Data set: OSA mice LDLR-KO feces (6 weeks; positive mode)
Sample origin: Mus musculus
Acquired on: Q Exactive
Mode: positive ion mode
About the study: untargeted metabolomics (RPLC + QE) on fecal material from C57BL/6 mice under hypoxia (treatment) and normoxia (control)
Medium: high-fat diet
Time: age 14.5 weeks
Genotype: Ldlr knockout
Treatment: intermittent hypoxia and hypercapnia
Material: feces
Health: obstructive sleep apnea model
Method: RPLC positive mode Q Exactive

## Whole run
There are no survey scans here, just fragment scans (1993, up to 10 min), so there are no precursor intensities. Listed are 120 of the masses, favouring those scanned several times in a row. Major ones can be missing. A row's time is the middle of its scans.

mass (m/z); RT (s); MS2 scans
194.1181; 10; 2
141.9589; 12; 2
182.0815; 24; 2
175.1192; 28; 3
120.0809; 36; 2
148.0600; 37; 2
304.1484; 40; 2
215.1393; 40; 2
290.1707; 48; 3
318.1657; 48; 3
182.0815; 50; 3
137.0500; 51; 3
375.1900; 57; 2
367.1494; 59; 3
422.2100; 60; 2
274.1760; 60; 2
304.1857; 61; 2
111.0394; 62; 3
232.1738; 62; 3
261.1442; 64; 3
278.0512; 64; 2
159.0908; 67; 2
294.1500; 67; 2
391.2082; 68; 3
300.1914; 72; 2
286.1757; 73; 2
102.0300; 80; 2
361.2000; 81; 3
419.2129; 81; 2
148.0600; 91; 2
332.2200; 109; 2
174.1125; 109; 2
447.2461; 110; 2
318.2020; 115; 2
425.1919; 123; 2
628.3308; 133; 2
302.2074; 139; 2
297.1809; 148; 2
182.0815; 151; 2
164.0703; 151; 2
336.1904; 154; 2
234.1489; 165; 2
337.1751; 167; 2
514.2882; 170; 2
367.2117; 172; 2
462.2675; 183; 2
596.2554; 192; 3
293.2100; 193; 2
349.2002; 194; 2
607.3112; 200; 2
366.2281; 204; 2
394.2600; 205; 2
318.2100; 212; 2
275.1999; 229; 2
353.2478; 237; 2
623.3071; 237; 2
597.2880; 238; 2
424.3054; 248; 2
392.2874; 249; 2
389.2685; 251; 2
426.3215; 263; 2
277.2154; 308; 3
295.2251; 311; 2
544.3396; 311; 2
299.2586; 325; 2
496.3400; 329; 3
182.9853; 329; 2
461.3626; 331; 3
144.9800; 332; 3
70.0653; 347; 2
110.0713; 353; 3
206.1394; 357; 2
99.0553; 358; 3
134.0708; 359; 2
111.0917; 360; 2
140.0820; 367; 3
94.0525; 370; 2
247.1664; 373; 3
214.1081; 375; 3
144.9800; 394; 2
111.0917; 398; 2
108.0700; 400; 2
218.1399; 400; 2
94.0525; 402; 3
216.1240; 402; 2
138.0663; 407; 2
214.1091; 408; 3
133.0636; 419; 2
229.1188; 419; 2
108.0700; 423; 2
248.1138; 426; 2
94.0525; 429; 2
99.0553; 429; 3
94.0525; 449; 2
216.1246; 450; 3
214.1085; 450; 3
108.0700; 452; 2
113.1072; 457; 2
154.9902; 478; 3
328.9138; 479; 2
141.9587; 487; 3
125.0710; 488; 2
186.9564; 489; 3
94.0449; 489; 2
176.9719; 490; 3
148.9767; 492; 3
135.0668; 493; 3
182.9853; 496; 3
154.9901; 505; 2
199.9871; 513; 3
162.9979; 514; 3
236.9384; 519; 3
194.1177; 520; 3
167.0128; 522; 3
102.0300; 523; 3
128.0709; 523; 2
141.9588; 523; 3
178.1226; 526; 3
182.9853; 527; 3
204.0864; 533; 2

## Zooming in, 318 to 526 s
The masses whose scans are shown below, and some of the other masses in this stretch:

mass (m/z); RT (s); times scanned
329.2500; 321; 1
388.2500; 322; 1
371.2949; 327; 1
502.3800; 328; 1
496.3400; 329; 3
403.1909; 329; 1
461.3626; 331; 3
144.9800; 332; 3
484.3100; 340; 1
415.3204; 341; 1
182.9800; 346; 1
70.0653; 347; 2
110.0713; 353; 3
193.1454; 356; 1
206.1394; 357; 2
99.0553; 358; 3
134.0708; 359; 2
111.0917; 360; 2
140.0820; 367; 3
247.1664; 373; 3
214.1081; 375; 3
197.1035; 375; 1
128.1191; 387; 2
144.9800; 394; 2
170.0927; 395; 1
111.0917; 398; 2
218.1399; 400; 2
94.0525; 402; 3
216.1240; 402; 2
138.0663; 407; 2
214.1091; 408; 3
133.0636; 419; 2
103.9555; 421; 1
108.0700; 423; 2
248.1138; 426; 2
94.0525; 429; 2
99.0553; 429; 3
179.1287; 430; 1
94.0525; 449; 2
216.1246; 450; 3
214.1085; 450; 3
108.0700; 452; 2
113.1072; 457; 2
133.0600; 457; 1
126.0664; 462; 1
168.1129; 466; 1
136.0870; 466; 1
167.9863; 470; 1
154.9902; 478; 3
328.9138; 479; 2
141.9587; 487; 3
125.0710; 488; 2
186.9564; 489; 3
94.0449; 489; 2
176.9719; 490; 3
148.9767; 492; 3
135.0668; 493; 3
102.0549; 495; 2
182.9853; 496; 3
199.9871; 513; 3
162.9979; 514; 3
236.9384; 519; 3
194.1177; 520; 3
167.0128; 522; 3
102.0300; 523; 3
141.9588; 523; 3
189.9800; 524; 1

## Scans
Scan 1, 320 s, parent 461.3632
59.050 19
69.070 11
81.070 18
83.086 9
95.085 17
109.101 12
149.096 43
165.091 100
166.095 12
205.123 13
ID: C29H49O4+; most likely C29H48O4 as [M+H]+. No structure assigned. (p = 0.89).
Chance of each structure for C29H48O4 [M+H]+:
  0.25 13'-carboxy-alpha-tocopherol, Cc1c(C)c2c(c(C)c1O)CCC(C)(CCCC(C)CCCC(C)CCCC(C)C(=O)O)O2
  0.04 CC(=CCCC(C)(O)CCc1c(C)c(O)c(C)c(C)c1O)CCC=C(C)CCCC(C)(C)O
  0.71 other

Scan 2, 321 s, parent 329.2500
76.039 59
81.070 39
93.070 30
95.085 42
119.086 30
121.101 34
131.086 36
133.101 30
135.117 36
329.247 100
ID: The ion is C22H33O2+. (p = 0.92)

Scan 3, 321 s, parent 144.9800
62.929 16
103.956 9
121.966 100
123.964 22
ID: Likely inorganic or metal-containing ion. (p = 0.80)

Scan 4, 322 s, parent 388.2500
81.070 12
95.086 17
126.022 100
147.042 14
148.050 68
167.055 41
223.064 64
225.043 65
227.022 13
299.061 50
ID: Likely the lipid FA 18:2 amide of taurine (C20H37NO4S, [M+H]+). Much of the strong signal is not assigned to this ion.

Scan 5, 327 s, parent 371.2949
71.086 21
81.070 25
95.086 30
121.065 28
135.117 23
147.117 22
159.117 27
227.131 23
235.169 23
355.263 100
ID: [M+H-2H2O]+ of C25H42O4; a weak lead is COC(=O)CCC(C)C1CCC2C3C(O)CC4CC(O)CCC4(C)C3CCC12C or something close to it. (p = 0.50)

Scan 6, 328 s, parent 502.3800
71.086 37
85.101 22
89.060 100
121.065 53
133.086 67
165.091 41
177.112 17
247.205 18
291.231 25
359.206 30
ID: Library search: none. Formula: undetermined. Small ions: 89.060 C4H9O2+, 85.101 C6H13+, 71.086 C5H11+. Often a marker: 89.060 (polyethylene glycol unit); isomers are possible.

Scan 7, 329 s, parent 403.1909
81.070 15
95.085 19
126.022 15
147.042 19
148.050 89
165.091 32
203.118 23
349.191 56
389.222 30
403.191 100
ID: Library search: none. Formula: undetermined. Small ions: 95.085 C7H11+, 81.070 C6H9+.

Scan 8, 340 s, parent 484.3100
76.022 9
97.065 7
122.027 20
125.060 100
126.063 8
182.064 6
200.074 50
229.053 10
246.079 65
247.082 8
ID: Tentative composition C26H46NO5S+. (p = 0.84)

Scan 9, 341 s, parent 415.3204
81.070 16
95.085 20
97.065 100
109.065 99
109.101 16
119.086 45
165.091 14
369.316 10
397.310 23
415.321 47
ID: [M+H]+ of C27H42O3; a weak lead is Delta4-dafachronate, CC(CCCC(C)C1CCC2C3CCC4=CC(=O)CCC4(C)C3CCC12C)C(=O)O or something close to it. (p = 0.51).
Chance of each structure for C27H42O3 [M+H]+:
  0.35 Delta4-dafachronate, CC(CCCC(C)C1CCC2C3CCC4=CC(=O)CCC4(C)C3CCC12C)C(=O)O
  0.05 CC(C)CCCC(C(=O)O)C1CCC2C3CCC4=CC(=O)CCC4(C)C3CCC12C (in silico)
  0.60 other

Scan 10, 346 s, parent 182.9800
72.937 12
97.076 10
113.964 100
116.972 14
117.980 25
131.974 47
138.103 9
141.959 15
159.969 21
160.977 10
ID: Likely inorganic or metal-containing ion. (p = 0.80)

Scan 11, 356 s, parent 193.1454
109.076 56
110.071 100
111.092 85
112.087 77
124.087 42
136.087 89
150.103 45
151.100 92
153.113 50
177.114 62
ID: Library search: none. Formula: undetermined. Losses from the precursor: C3H6 to 151.100. Small ions: 111.092 C6H11N2+, 109.076 C6H9N2+.

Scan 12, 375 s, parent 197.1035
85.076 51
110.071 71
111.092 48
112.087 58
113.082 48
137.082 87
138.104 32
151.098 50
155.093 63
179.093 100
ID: C8H13N4O2+; most likely C8H12N4O2 as [M+H]+. No structure assigned. (p = 0.86)

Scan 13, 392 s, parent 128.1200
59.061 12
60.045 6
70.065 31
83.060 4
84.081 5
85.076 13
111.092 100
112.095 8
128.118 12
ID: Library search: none. Formula: undetermined. Small ions: 111.092 C6H11N2+, 85.076 C4H9N2+, 84.081 C5H10N+, 70.065 C4H8N+, 59.061 C2H7N2+. Often a marker: 70.065 (proline immonium); isomers are possible.

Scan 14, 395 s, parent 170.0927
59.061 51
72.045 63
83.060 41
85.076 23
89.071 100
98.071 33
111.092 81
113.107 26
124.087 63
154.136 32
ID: C7H12N3O2+; most likely C7H11N3O2 as [M+H]+. No structure assigned. (p = 0.78).
Chance of each structure:
  0.06 1-Methyl-L-histidine, Cn1cnc(CC(N)C(=O)O)c1 as [M+H]+
  0.06 3-methylhistidine, C[n+]1c[nH]cc1CC(N)C(=O)O as [M+H]+
  0.04 2-(1H-imidazol-5-ylmethylamino)propanoic acid, CC(NCc1cnc[nH]1)C(=O)O as [M+H]+
  0.84 other

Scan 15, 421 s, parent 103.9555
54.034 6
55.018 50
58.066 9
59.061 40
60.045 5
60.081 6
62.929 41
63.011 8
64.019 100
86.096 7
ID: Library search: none. Formula: undetermined.

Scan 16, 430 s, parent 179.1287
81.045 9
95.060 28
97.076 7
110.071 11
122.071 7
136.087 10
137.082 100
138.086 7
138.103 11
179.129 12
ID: C9H15N4+; most likely C9H14N4 as [M+H]+. No structure assigned. (p = 0.71)

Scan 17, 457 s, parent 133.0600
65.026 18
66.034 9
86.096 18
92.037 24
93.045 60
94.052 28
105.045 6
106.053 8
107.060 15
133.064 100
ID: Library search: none. Formula: undetermined. Small ions: 66.034 C4H4N+.

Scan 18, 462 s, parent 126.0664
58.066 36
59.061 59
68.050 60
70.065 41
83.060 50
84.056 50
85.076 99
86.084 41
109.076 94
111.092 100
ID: C5H8N3O+; most likely C5H7N3O as [M+H]+. No structure assigned.

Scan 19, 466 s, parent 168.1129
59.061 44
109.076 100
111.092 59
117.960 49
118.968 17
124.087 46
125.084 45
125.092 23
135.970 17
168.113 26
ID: Tentative composition C8H14N3O+. (p = 0.70)

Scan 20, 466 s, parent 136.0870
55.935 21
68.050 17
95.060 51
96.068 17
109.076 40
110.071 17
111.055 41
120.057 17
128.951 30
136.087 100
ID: The ion is C7H10N3+. A better scan would help confirm this. (p = 0.92)

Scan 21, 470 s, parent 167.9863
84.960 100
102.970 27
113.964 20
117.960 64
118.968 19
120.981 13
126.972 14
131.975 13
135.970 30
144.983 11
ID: Likely inorganic or metal-containing ion. A better scan would help confirm this. (p = 0.78)

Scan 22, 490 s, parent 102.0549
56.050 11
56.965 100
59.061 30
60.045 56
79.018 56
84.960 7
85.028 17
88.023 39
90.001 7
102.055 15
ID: Tentative composition C4H8NO2+. Much of the strong signal is not assigned to this ion.

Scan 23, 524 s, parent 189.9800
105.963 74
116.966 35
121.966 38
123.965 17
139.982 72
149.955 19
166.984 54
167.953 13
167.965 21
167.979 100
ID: Likely inorganic or metal-containing ion. (p = 0.80)

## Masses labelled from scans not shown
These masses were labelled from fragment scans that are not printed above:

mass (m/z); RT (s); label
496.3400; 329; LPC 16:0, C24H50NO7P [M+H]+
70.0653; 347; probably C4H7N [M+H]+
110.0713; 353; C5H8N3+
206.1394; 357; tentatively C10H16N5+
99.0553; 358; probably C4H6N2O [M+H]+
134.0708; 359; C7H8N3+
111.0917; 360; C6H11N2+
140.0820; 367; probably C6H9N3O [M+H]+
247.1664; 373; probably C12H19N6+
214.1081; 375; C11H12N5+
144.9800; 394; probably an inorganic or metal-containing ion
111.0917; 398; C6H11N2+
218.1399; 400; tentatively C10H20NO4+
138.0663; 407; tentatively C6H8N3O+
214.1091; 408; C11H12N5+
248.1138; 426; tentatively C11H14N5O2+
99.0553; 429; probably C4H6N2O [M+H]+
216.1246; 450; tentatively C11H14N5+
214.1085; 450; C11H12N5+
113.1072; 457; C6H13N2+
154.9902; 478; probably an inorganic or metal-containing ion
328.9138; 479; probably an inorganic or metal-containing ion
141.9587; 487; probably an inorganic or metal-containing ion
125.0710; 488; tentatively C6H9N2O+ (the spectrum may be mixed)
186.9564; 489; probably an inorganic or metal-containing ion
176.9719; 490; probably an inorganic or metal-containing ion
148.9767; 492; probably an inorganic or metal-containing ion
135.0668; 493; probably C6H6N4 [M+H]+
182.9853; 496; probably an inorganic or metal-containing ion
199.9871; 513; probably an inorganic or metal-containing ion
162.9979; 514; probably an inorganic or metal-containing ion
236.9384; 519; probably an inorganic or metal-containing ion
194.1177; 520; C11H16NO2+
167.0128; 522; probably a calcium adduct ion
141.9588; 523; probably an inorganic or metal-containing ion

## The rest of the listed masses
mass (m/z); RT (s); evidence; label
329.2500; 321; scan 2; C22H33O2+
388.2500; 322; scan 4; likely FA 18:2 amide of taurine, C20H37NO4S [M+H]+ (the spectrum may be mixed)
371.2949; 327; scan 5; tentatively COC(=O)CCC(C)C1CCC2C3C(O)CC4CC(O)CCC4(C)C3CCC12C or an isomer, C25H42O4 [M+H-2H2O]+
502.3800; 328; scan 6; unknown
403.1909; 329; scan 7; unknown
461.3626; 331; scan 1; probably C29H48O4 [M+H]+
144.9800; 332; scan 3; probably an inorganic or metal-containing ion
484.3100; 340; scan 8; tentatively C26H46NO5S+
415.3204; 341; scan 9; tentatively Delta4-dafachronate or an isomer, C27H42O3 [M+H]+
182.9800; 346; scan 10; probably an inorganic or metal-containing ion
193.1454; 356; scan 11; unknown
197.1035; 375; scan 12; probably C8H12N4O2 [M+H]+
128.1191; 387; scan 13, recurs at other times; unknown (perhaps background, or a peak's tail)
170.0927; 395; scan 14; probably C7H11N3O2 [M+H]+
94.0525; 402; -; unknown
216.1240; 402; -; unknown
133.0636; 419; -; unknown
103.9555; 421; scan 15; unknown
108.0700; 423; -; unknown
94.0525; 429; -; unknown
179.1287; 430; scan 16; probably C9H14N4 [M+H]+
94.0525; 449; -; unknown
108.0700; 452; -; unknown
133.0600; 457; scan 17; unknown
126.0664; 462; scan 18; probably C5H7N3O [M+H]+
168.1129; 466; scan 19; tentatively C8H14N3O+
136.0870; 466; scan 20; probably C7H10N3+
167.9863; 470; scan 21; probably an inorganic or metal-containing ion
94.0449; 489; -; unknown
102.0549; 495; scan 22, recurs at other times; tentatively C4H8NO2+ (the spectrum may be mixed) (perhaps background, or a peak's tail)
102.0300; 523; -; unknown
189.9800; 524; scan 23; probably an inorganic or metal-containing ion